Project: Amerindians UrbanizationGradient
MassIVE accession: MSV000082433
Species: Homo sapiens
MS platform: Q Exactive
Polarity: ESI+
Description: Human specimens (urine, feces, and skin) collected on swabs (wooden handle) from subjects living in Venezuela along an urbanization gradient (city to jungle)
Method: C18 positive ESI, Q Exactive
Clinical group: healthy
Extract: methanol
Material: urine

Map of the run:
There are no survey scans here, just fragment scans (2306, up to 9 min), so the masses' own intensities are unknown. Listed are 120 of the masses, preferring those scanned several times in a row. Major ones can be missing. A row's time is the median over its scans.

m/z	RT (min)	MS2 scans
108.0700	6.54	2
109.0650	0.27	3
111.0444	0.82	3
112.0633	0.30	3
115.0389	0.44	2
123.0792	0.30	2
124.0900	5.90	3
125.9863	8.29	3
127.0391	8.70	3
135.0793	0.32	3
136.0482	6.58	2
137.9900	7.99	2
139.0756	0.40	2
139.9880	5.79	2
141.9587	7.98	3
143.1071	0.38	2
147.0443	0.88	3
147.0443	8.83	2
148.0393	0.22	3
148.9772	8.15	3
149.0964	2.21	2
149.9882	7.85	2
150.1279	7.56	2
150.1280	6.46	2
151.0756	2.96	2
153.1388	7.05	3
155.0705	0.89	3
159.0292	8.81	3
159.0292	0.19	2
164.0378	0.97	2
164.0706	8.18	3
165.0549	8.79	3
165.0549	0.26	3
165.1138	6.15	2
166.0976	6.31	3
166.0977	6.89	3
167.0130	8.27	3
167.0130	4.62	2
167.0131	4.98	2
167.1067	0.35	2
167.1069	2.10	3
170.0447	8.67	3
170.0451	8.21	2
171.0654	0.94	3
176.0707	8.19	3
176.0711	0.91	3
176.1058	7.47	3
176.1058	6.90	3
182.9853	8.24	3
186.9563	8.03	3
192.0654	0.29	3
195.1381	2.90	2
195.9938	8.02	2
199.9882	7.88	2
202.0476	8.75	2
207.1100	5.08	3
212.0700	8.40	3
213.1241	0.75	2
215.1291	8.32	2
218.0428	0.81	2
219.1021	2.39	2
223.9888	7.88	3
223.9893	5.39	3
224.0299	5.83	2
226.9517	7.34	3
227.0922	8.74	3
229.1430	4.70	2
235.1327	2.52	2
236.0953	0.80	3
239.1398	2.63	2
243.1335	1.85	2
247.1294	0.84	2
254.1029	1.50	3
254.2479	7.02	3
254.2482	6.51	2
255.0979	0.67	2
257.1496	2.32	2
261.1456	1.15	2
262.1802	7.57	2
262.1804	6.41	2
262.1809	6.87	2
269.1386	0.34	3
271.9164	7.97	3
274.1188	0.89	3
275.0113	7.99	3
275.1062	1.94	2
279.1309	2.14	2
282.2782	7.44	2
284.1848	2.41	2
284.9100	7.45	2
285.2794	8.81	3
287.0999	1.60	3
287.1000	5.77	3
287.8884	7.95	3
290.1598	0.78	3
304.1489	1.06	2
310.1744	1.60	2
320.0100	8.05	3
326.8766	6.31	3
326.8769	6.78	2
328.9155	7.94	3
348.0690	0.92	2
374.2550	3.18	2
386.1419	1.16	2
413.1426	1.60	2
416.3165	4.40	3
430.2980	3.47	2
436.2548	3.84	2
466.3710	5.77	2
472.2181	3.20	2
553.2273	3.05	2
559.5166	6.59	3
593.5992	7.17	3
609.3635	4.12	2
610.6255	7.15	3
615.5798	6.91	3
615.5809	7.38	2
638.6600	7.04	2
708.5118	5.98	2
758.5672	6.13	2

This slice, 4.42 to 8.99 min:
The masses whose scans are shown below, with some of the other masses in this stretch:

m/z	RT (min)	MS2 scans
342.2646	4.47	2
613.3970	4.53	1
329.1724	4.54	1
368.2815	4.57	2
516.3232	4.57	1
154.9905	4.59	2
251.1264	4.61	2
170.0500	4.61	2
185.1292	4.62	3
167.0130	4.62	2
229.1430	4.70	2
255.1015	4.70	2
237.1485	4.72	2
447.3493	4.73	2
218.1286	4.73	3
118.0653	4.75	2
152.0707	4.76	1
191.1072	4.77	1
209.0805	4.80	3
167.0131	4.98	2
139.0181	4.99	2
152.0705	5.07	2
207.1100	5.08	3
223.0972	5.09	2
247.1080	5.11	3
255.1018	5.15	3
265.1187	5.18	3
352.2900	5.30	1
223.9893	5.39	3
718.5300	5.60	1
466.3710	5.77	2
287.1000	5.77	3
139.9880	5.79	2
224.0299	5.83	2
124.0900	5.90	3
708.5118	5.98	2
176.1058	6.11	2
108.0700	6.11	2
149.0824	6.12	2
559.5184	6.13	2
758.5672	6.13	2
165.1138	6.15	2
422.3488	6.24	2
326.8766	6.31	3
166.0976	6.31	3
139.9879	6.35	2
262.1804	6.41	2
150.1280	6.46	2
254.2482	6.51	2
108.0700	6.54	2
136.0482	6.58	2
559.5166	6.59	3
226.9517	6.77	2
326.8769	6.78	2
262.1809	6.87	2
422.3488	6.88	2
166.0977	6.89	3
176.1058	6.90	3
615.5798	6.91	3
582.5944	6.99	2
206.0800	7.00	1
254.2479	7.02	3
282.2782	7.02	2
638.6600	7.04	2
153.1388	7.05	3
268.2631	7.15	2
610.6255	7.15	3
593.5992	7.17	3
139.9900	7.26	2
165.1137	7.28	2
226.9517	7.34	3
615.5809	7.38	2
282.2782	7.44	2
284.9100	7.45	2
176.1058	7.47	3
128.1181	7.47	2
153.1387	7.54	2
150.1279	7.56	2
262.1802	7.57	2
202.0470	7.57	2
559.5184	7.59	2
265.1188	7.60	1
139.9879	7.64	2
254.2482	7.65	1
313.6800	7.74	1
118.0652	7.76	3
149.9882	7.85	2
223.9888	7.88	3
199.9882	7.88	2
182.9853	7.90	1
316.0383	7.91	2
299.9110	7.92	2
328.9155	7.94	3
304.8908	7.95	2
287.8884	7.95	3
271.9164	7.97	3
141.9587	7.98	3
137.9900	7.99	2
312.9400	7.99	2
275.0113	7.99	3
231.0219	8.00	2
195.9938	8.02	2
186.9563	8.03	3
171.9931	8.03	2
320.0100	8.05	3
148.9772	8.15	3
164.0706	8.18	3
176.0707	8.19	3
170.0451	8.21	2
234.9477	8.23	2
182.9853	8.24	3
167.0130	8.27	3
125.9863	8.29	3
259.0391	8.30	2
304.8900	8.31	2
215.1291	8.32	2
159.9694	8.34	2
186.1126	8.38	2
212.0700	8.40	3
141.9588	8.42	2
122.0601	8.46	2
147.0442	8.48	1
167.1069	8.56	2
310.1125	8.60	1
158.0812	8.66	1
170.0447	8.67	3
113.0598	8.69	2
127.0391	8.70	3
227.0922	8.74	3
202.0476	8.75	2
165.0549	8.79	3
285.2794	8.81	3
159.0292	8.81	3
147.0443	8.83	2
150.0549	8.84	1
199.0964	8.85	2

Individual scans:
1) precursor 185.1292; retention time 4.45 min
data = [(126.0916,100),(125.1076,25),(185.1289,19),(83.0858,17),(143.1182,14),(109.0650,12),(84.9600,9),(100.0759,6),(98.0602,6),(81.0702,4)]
C9H17N2O2+; most likely C9H16N2O2 as [M+H]+. No structure assigned. (p = 0.80).
Peak assignments:
- 83.0858: C6H11+
- 98.0602: C5H8NO+
- 100.0759: C5H10NO+
- 109.0650: C7H9O+
- 125.1076: C7H13N2+
- 126.0916: C7H12NO+
- 143.1182: C7H15N2O+
- 185.1289: C9H17N2O2+ (precursor)
Structure candidates for C9H16N2O2 [M+H]+, most likely first:
- 0.35 N-[3-(2-oxopyrrolidin-1-yl)propyl]acetamide, CC(=O)NCCCN1CCCC1=O
- 0.65 not listed

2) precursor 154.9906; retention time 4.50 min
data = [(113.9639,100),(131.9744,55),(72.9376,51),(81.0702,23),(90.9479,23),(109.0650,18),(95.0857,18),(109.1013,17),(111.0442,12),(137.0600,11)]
Reads as iron adduct ion (FeC4H7N2O+). (p = 0.93)

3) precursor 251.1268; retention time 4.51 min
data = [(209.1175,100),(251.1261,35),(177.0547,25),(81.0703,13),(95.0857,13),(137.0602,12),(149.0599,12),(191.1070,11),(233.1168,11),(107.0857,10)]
Reads as magnesium adduct ion (MgC14H17N3+). (p = 0.52)

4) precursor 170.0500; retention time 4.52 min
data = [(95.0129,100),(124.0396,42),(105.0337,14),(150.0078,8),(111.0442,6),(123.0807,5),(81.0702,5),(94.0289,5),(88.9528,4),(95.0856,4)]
By mass alone: 123.0807 C8H11O+.

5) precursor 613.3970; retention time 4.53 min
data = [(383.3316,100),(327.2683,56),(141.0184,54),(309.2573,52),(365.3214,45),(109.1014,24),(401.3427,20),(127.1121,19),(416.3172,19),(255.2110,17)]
C33H57O10+; most likely C33H56O10 as [M+H]+. No structure assigned. (p = 0.81).
Peak assignments:
- 109.1014: C8H13+
- 127.1121: C8H15O+
- 141.0184: C6H5O4+
- 255.2110: C19H27+
- 309.2573: C23H33+
- 327.2683: C23H35O+
- 383.3316: C27H43O+
- 401.3427: C27H45O2+

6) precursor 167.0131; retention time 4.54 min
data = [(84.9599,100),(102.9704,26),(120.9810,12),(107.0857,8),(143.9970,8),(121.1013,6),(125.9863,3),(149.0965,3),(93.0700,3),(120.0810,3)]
Likely inorganic or metal-containing ion. (p = 0.80)

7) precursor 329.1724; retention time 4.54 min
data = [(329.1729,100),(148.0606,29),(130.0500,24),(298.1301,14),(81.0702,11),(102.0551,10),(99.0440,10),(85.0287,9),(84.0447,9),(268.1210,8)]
The ion is C18H26NaO4+. This ion alone may not settle the call.

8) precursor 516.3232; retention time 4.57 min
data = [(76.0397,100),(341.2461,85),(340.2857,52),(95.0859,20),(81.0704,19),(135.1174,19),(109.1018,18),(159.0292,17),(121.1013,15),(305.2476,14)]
By mass alone: 135.1174 C10H15+, 121.1013 C9H13+, 109.1018 C8H13+, 95.0859 C7H11+, 81.0704 C6H9+, 76.0397 C2H6NO2+. Formula candidates: C32H42N3O3+ 0.16.

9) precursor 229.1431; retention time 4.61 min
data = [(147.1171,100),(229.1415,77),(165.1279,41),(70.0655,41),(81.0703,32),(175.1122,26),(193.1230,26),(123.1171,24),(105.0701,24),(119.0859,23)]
Mass differences fit 2 H2O to 193.1230, 3 H2O to 175.1122, CH2O2 + H2O to 165.1279. By mass alone: 165.1279 C11H17O+, 123.1171 C9H15+, 81.0703 C6H9+, 70.0655 C4H8N+. Commonly read as 70.0655 (proline immonium), though other structures fit.

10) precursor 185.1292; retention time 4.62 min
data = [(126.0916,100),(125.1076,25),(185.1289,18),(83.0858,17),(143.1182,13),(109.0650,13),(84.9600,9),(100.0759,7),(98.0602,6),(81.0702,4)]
C9H17N2O2+; most likely C9H16N2O2 as [M+H]+. No structure assigned. (p = 0.80).
Peak assignments:
- 83.0858: C6H11+
- 98.0602: C5H8NO+
- 100.0759: C5H10NO+
- 109.0650: C7H9O+
- 125.1076: C7H13N2+
- 126.0916: C7H12NO+
- 143.1182: C7H15N2O+
- 185.1289: C9H17N2O2+ (precursor)
Structure candidates for C9H16N2O2 [M+H]+, most likely first:
- 0.35 N-[3-(2-oxopyrrolidin-1-yl)propyl]acetamide, CC(=O)NCCCN1CCCC1=O
- 0.65 not listed

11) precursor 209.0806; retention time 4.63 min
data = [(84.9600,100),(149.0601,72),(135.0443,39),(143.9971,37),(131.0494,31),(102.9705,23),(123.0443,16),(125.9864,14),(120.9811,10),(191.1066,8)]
Ion formula probably C11H13O4+. This spectrum alone may not be enough to confirm it. Much of the strong signal is not assigned to this ion.

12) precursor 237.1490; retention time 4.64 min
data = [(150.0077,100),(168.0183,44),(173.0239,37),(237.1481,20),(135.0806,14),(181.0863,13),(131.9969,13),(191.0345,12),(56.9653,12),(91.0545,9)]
The ion is C14H21O3+. This scan alone may not settle the call. Much of the strong signal is not assigned to this ion.

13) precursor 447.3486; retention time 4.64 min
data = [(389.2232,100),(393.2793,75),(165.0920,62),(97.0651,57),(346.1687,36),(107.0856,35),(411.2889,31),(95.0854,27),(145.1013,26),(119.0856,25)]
Ion formula probably C28H47O4+. (p = 0.53).
Peak assignments:
- 95.0854: C7H11+
- 97.0651: C6H9O+
- 107.0856: C8H11+
- 119.0856: C9H11+
- 145.1013: C11H13+
- 165.0920: C10H13O2+

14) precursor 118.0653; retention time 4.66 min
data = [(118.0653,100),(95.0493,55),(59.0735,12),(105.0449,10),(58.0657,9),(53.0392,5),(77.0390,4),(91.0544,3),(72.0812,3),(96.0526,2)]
Ion formula probably C8H8N+.

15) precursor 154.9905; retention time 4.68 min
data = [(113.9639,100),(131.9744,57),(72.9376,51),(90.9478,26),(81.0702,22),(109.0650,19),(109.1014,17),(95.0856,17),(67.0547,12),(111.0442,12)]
Likely inorganic or metal-containing ion. (p = 0.80)

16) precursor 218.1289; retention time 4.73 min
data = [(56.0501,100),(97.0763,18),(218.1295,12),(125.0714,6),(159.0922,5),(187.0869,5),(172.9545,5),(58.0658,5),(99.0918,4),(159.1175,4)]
Likely Noramidopyrine, CNc1c(C)n(C)n(-c2ccccc2)c1=O (C12H15N3O, [M+H]+). (p = 0.88).
Peak assignments:
- 56.0501: C3H6N+
- 58.0658: C3H8N+
- 97.0763: C5H9N2+
- 99.0918: C5H11N2+
- 125.0714: C6H9N2O+
- 159.0922: C10H11N2+
- 187.0869: C11H11N2O+
- 218.1295: C12H16N3O+ (precursor)
Structure candidates for C12H15N3O [M+H]+, most likely first:
- 0.88 Noramidopyrine, CNc1c(C)n(C)n(-c2ccccc2)c1=O
- 0.12 not listed

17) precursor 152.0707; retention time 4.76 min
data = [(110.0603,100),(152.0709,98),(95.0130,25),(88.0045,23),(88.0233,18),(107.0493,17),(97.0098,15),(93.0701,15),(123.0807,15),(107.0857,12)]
C8H10NO2+; most likely C8H9NO2 as [M+H]+. No structure assigned. (p = 0.87).
Peak assignments:
- 93.0701: C7H9+
- 95.0130: C5H3O2+
- 107.0493: C7H7O+
- 110.0603: C6H8NO+
- 152.0709: C8H10NO2+ (precursor)
Structure candidates for C8H9NO2 [M+H]+, most likely first:
- 0.36 Acetaminophen, CC(=O)Nc1ccc(O)cc1
- 0.04 2,6,8,8a-tetrahydro-1,2-benzoxazin-7-one, O=C1CC=C2C=CNOC2C1
- 0.60 not listed

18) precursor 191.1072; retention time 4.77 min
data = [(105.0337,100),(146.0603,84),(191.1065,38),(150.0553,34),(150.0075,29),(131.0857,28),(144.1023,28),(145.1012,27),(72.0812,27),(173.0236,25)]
The ion is C12H15O2+. This scan alone may not settle the call.

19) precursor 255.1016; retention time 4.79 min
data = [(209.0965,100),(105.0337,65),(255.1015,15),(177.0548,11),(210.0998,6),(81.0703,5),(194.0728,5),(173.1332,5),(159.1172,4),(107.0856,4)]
Likely Ketoprofen, CC(C(=O)O)c1cccc(C(=O)c2ccccc2)c1 (C16H14O3, [M+H]+). (p = 0.72).
Peak assignments:
- 81.0703: C6H9+
- 105.0337: C7H5O+ benzoyl
- 107.0856: C8H11+
- 177.0548: C10H9O3+ (*C(=O)c1cccc(C(C)C(=O)O)c1)
- 209.0965: C15H13O+
- 255.1015: C16H15O3+ (precursor)
Structure candidates for C16H14O3 [M+H]+, most likely first:
- 0.72 Ketoprofen, CC(C(=O)O)c1cccc(C(=O)c2ccccc2)c1
- 0.28 not listed

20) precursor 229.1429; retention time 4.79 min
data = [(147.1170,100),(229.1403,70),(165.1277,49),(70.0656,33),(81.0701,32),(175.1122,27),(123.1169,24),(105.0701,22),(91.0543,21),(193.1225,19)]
Mass differences fit 2 H2O to 193.1225, 3 H2O to 175.1122, CH2O2 + H2O to 165.1277. By mass alone: 165.1277 C11H17O+, 123.1169 C9H15+, 81.0701 C6H9+, 70.0656 C4H8N+. Commonly read as 70.0656 (proline immonium), though other structures fit.

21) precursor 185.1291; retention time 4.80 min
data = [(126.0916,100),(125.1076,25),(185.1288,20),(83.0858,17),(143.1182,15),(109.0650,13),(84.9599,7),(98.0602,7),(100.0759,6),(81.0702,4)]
C9H17N2O2+; most likely C9H16N2O2 as [M+H]+. No structure assigned. (p = 0.80).
Peak assignments:
- 83.0858: C6H11+
- 98.0602: C5H8NO+
- 100.0759: C5H10NO+
- 109.0650: C7H9O+
- 125.1076: C7H13N2+
- 126.0916: C7H12NO+
- 143.1182: C7H15N2O+
- 185.1288: C9H17N2O2+ (precursor)
Structure candidates for C9H16N2O2 [M+H]+, most likely first:
- 0.35 N-[3-(2-oxopyrrolidin-1-yl)propyl]acetamide, CC(=O)NCCCN1CCCC1=O
- 0.65 not listed

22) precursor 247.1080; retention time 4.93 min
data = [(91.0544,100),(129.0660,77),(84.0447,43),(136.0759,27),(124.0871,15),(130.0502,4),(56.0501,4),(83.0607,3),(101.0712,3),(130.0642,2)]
C13H14N2O3, seen as [M+H]+. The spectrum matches Antineoplaston A10, O=C1CCC(NC(=O)Cc2ccccc2)C(=O)N1 (MSI level 2).
Peak assignments:
- 56.0501: C3H6N+
- 83.0607: C4H7N2+
- 84.0447: C4H6NO+
- 91.0544: C7H7+ benzyl/tropylium
- 101.0712: C4H9N2O+
- 129.0660: C5H9N2O2+ (*NC1CCC(=O)NC1=O)
- 136.0759: C8H10NO+ (*NC(=O)Cc1ccccc1)

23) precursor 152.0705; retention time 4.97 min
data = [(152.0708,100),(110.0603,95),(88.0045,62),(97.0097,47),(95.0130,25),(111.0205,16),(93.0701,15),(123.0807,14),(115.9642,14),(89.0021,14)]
C8H10NO2+; most likely C8H9NO2 as [M+H]+. No structure assigned. (p = 0.93).
Peak assignments:
- 93.0701: C7H9+
- 95.0130: C5H3O2+
- 110.0603: C6H8NO+
- 152.0708: C8H10NO2+ (precursor)
Structure candidates for C8H9NO2 [M+H]+, most likely first:
- 0.35 Acetaminophen, CC(=O)Nc1ccc(O)cc1
- 0.04 2-Acetamidophenol, CC(=O)Nc1ccccc1O
- 0.61 not listed

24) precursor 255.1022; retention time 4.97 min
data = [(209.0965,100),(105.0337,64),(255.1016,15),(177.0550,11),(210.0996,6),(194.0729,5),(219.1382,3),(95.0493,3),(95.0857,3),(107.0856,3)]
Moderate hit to Ketoprofen, c1(C(=O)c2ccccc2)cccc(C(C)C(=O)O)c1; C16H14O3 as [M+H]+. The formula is firmer than the structure.
Peak assignments:
- 105.0337: C7H5O+
- 177.0550: C10H9O3+
- 209.0965: C15H13O+
- 255.1016: C16H15O3+ (precursor)

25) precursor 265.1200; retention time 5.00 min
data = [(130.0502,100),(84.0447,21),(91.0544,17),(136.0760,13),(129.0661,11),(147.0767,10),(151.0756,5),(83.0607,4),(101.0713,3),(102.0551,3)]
[M+H]+, C13H16N2O4, O=C(N)CCC(NC(=O)Cc1ccccc1)C(=O)O, Phenylacetylglutamine [level 2].
Peak assignments:
- 83.0607: C4H7N2+
- 84.0447: C4H6NO+
- 91.0544: C7H7+ benzyl/tropylium
- 101.0713: C4H9N2O+
- 102.0551: C4H8NO2+
- 129.0661: C5H9N2O2+
- 130.0502: C5H8NO3+ (*C(CCC(N)=O)C(=O)O)
- 136.0760: C8H10NO+ (*NC(=O)Cc1ccccc1)
- 147.0767: C5H11N2O3+ (*NC(CCC(N)=O)C(=O)O)

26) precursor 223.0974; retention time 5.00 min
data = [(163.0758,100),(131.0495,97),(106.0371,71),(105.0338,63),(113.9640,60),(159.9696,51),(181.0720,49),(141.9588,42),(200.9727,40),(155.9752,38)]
The ion is C12H15O4+. May be an in-source fragment. (p = 0.97).
Peak assignments:
- 105.0338: C7H5O+
- 131.0495: C9H7O+
- 163.0758: C10H11O2+

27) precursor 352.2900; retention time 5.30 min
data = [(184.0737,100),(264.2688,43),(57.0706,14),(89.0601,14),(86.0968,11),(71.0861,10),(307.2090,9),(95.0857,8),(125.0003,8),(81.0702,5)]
By mass alone: 95.0857 C7H11+, 89.0601 C4H9O2+, 86.0968 C5H12N+, 81.0702 C6H9+, 71.0861 C5H11+, 57.0706 C4H9+.

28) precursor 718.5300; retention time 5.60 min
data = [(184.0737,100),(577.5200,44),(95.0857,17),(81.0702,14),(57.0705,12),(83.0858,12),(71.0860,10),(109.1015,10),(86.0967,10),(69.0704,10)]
Ion formula probably C39H75NO8P+. The selected precursor is its M+2 isotope peak. (p = 0.51)

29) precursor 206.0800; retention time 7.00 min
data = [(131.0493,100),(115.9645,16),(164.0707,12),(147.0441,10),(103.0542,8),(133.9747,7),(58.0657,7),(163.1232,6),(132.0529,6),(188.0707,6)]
C11H12NO3+; most likely C11H11NO3 as [M+H]+. No structure assigned. (p = 0.79).
Peak assignments:
- 58.0657: C3H8N+
- 103.0542: C8H7+
- 131.0493: C9H7O+
- 147.0441: C9H7O2+
- 164.0707: C9H10NO2+
- 188.0707: C11H10NO2+

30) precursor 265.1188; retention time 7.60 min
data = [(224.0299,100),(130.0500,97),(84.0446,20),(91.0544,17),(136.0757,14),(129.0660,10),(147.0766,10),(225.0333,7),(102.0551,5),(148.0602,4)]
Phenylacetylglutamine, NC(=O)CCC(NC(=O)Cc1ccccc1)C(=O)O; C13H16N2O4, [M+H]+. No standard was run. (p = 1.00).
Peak assignments:
- 84.0446: C4H6NO+
- 91.0544: C7H7+ benzyl/tropylium
- 102.0551: C4H8NO2+
- 129.0660: C5H9N2O2+
- 130.0500: C5H8NO3+ (*C(CCC(N)=O)C(=O)O)
- 136.0757: C8H10NO+ (*NC(=O)Cc1ccccc1)
- 147.0766: C5H11N2O3+ (*NC(CCC(N)=O)C(=O)O)
- 148.0602: C5H10NO4+
Structure candidates for C13H16N2O4 [M+H]+, most likely first:
- 1.00 Phenylacetylglutamine, NC(=O)CCC(NC(=O)Cc1ccccc1)C(=O)O
- 0.00 not listed

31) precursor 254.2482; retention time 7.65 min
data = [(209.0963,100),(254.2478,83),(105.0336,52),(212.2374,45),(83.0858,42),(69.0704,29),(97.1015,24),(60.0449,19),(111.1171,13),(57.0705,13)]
C16H32NO+; most likely C16H31NO as [M+H]+. No structure assigned. This scan alone may not settle the call. (p = 0.76).
Peak assignments:
- 57.0705: C4H9+
- 60.0449: C2H6NO+
- 69.0704: C5H9+
- 83.0858: C6H11+
- 97.1015: C7H13+
- 111.1171: C8H15+
- 212.2374: C14H30N+
- 254.2478: C16H32NO+ (precursor)

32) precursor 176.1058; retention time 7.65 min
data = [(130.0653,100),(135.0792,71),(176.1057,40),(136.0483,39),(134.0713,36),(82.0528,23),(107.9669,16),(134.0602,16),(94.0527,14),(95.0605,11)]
By mass alone: 134.0713 C7H8N3+, 130.0653 C9H8N+. Commonly read as 130.0653 (indole methylene), though other structures fit.

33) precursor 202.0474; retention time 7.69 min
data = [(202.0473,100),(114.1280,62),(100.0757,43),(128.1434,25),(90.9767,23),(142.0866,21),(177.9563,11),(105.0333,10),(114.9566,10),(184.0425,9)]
The ion is C9H9NNaO3+. This ion alone may not settle the call. Much of the strong signal is not assigned to this ion.

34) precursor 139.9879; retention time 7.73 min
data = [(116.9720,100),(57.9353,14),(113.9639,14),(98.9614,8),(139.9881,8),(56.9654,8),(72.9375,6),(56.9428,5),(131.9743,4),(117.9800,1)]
Likely inorganic or metal-containing ion. (p = 0.80)

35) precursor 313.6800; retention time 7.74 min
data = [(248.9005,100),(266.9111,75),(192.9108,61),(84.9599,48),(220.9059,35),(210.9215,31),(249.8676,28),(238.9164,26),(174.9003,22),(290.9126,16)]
Likely inorganic or metal-containing ion. (p = 0.80)

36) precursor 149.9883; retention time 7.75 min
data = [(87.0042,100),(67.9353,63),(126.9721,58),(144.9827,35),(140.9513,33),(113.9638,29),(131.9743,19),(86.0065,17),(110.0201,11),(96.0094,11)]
Likely inorganic or metal-containing ion. (p = 0.80)

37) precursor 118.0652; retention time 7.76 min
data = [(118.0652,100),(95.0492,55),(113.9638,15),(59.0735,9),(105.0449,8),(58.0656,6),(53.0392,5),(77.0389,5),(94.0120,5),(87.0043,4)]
Ion formula probably C8H8N+.

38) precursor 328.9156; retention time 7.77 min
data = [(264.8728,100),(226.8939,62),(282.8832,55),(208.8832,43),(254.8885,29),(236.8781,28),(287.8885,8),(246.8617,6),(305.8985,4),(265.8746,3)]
Likely inorganic or metal-containing ion. (p = 0.80)

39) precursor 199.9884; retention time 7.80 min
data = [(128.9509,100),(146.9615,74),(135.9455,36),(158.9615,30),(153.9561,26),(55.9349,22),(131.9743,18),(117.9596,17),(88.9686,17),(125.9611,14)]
Likely inorganic or metal-containing ion. (p = 0.80)

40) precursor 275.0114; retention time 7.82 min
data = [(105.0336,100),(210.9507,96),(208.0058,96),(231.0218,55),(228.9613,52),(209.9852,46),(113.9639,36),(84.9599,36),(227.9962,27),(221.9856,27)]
Likely inorganic or metal-containing ion. (p = 0.80)

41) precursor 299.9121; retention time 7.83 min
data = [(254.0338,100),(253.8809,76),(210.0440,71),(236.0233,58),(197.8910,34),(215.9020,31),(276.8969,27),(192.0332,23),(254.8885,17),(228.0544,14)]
Likely inorganic or metal-containing ion. This scan alone may not settle the call. (p = 0.77)

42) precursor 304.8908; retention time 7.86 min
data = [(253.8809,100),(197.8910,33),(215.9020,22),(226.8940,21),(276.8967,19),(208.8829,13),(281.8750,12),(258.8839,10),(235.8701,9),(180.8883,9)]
Likely inorganic or metal-containing ion. (p = 0.80)

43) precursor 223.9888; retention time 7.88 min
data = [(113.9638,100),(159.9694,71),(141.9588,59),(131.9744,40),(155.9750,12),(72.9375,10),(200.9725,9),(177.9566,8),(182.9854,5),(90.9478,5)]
Likely inorganic or metal-containing ion. (p = 0.80)

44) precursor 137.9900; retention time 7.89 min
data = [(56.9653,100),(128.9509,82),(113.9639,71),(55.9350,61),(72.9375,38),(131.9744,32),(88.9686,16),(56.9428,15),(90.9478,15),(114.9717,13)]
Likely inorganic or metal-containing ion. (p = 0.80)

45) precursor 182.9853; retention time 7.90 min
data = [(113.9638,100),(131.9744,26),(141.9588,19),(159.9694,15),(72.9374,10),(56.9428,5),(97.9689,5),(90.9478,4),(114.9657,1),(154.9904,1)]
Likely inorganic or metal-containing ion. (p = 0.80)

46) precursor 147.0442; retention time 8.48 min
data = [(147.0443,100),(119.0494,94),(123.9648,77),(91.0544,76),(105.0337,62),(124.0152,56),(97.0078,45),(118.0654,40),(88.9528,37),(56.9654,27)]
The ion is C9H7O2+.

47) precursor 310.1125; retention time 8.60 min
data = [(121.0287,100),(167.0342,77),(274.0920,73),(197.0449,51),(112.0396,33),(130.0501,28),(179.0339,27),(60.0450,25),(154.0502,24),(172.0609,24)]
N-acetylneuraminate, C11H19NO9, [M+H]+, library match (level 2). SMILES CC(O)=NC1C(O)CC(O)(C(=O)O)OC1C(O)C(O)CO The isomer Aceneuramic acid (CC(=O)NC(C(O)CC(=O)C(=O)O)C(O)C(O)C(O)CO) fits about as well.
Peak assignments:
- 60.0450: C2H6NO+
- 112.0396: C5H6NO2+
- 121.0287: C7H5O2+
- 130.0501: C5H8NO3+
- 154.0502: C7H8NO3+
- 167.0342: C8H7O4+
- 172.0609: C7H10NO4+
- 179.0339: C9H7O4+
- 197.0449: C9H9O5+
- 274.0920: C11H16NO7+

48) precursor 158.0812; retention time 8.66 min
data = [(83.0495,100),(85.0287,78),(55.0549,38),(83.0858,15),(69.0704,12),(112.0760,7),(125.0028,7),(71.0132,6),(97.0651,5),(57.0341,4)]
The ion is C7H12NO3+. (p = 1.00).
Peak assignments:
- 55.0549: C4H7+
- 57.0341: C3H5O+
- 69.0704: C5H9+
- 71.0132: C3H3O2+
- 83.0495: C5H7O+
- 83.0858: C6H11+
- 85.0287: C4H5O2+
- 97.0651: C6H9O+
- 112.0760: C6H10NO+

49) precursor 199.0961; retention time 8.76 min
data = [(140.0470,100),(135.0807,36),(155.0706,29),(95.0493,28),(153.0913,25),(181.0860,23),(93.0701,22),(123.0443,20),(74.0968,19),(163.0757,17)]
C10H15O4+; most likely C10H14O4 as [M+H]+. No structure assigned. (p = 0.80).
Peak assignments:
- 93.0701: C7H9+
- 95.0493: C6H7O+
- 123.0443: C7H7O2+
- 135.0807: C9H11O+
- 140.0470: C7H8O3+•
- 153.0913: C9H13O2+
- 155.0706: C8H11O3+
- 163.0757: C10H11O2+
- 181.0860: C10H13O3+

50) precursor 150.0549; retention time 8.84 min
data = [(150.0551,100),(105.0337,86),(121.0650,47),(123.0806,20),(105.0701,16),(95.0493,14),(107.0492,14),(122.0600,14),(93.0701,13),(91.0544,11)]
The ion is C8H8NO2+. (p = 1.00).
Peak assignments:
- 91.0544: C7H7+
- 95.0493: C6H7O+
- 105.0337: C7H5O+
- 107.0492: C7H7O+
- 122.0600: C7H8NO+
- 150.0551: C8H8NO2+ (precursor)
Structure candidates, most likely first:
- 0.11 4-hydroxy-l-phenylglycine, NC(C(=O)O)c1ccc(O)cc1 as [M+H-H2O]+
- 0.09 alpha-Oxobenzeneacetamide, NC(=O)C(=O)c1ccccc1 as [M+H]+
- 0.80 not listed

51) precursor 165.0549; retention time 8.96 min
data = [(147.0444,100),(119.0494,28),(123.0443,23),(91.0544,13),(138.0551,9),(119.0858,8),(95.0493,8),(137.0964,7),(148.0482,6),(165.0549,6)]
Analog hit: 3,4-dihydroxyphenylglycol | OCC(O)c1ccc(O)c(O)c1 | [M+H-H2O]+ | delta +12.0000 | +C. Ion formula C9H9O3+. The link is tentative.
Peak assignments:
- 91.0544: C7H7+
- 95.0493: C6H7O+
- 119.0494: C8H7O+
- 123.0443: C7H7O2+
- 147.0444: C9H7O2+
- 165.0549: C9H9O3+ (precursor)

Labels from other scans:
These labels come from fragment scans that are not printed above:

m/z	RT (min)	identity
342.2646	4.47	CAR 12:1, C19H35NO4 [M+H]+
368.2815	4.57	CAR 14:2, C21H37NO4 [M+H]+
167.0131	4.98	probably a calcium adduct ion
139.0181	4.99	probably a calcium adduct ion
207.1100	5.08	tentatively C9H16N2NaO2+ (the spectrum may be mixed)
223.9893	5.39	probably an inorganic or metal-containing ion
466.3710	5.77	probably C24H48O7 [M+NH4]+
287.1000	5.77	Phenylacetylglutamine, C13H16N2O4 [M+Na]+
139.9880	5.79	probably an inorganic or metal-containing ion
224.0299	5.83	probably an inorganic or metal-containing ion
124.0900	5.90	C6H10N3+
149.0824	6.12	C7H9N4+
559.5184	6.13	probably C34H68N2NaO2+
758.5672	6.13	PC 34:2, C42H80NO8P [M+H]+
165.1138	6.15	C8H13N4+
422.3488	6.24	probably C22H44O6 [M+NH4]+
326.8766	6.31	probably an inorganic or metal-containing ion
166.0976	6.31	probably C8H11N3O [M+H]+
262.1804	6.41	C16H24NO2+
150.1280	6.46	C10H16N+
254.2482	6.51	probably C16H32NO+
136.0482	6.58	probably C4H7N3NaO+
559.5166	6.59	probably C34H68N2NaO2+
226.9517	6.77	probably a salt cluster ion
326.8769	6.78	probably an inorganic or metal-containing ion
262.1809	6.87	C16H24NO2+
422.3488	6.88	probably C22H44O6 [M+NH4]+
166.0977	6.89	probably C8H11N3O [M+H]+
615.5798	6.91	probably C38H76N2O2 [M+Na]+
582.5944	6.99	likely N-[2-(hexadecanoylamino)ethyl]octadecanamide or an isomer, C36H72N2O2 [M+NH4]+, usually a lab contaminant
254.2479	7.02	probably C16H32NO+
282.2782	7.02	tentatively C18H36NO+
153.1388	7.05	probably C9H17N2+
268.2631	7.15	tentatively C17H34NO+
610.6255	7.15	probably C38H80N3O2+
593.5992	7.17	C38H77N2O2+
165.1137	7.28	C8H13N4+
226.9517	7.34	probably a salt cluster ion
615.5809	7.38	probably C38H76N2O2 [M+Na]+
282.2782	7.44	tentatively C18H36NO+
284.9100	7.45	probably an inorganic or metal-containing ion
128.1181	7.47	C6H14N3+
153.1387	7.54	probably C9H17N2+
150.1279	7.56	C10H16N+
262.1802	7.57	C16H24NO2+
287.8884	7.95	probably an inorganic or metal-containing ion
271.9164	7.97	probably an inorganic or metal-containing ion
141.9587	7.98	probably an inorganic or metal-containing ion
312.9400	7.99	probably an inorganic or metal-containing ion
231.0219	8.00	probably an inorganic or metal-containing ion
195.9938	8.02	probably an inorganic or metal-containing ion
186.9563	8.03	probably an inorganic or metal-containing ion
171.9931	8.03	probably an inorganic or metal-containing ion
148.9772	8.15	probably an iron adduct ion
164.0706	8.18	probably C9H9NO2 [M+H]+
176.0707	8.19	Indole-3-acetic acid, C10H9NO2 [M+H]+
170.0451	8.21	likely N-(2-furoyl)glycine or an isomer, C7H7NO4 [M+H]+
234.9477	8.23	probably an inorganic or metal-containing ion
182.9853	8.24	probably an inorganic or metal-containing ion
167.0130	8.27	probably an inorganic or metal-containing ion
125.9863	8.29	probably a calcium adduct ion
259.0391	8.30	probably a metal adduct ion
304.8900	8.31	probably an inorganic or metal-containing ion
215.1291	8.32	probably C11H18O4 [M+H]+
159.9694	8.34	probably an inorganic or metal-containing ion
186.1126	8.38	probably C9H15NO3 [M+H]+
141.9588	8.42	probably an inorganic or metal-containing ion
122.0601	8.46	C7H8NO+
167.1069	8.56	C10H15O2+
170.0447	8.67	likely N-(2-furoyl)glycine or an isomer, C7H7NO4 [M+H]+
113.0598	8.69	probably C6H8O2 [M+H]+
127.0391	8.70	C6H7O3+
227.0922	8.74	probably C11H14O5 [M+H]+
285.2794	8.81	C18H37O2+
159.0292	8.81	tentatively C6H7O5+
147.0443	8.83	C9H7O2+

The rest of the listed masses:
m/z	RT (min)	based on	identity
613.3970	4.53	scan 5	probably C33H56O10 [M+H]+
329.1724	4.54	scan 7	probably C18H26NaO4+
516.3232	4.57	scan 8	not assigned
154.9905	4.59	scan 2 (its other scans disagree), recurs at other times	probably an iron adduct ion (perhaps background, or a peak's tail)
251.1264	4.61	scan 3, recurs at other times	probably a magnesium adduct ion (perhaps background, or a peak's tail)
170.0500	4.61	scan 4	not assigned
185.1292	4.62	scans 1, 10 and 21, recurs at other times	probably C9H16N2O2 [M+H]+ (perhaps background, or a peak's tail)
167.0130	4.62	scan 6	probably an inorganic or metal-containing ion
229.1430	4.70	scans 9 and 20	not assigned
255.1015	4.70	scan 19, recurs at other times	likely Ketoprofen, C16H14O3 [M+H]+ (perhaps background, or a peak's tail)
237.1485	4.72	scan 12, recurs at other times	probably C14H21O3+ (the spectrum may be mixed) (perhaps background, or a peak's tail)
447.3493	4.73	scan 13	tentatively C28H47O4+
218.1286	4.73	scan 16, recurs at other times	likely Noramidopyrine, C12H15N3O [M+H]+ (perhaps background, or a peak's tail)
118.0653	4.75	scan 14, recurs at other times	tentatively C8H8N+ (perhaps background, or a peak's tail)
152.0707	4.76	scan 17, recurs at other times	probably C8H9NO2 [M+H]+ (perhaps background, or a peak's tail)
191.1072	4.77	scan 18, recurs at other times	probably C12H15O2+ (perhaps background, or a peak's tail)
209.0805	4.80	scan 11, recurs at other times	tentatively C11H13O4+ (the spectrum may be mixed) (perhaps background, or a peak's tail)
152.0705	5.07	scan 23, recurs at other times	probably C8H9NO2 [M+H]+ (perhaps background, or a peak's tail)
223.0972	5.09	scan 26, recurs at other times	C12H15O4+ (perhaps background, or a peak's tail)
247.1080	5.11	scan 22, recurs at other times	putatively Antineoplaston A10, C13H14N2O3 [M+H]+ (perhaps background, or a peak's tail)
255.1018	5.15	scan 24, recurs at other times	tentatively Ketoprofen or an isomer, C16H14O3 [M+H]+ (perhaps background, or a peak's tail)
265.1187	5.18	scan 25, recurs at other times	putatively Phenylacetylglutamine, C13H16N2O4 [M+H]+ (perhaps background, or a peak's tail)
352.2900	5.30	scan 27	not assigned
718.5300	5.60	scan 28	perhaps an isotope peak of C39H75NO8P+
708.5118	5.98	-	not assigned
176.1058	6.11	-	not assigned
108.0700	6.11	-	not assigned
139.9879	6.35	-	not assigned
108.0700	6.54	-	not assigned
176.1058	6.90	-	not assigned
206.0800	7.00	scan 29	probably C11H11NO3 [M+H]+
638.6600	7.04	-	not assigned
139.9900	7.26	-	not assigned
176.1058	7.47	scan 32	not assigned
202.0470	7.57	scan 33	probably C9H9NNaO3+ (the spectrum may be mixed)
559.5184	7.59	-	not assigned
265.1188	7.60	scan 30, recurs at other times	Phenylacetylglutamine, C13H16N2O4 [M+H]+ (perhaps background, or a peak's tail)
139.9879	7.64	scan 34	probably an inorganic or metal-containing ion
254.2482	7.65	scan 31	probably C16H31NO [M+H]+
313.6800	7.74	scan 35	probably an inorganic or metal-containing ion
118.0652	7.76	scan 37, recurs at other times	tentatively C8H8N+ (perhaps background, or a peak's tail)
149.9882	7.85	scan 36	probably an inorganic or metal-containing ion
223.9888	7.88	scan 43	probably an inorganic or metal-containing ion
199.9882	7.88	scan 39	probably an inorganic or metal-containing ion
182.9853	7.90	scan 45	probably an inorganic or metal-containing ion
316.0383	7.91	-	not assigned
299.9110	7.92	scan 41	probably an inorganic or metal-containing ion
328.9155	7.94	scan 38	probably an inorganic or metal-containing ion
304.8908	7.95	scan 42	probably an inorganic or metal-containing ion
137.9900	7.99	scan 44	probably an inorganic or metal-containing ion
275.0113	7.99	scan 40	probably an inorganic or metal-containing ion
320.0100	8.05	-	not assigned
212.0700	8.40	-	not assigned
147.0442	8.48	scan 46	probably C9H7O2+
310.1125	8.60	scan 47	putatively N-acetylneuraminate or an isomer, C11H19NO9 [M+H]+
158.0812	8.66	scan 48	C7H12NO3+
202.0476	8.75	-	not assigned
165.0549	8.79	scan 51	C9H9O3+
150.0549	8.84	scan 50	C8H8NO2+
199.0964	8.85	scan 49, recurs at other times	probably C10H14O4 [M+H]+ (perhaps background, or a peak's tail)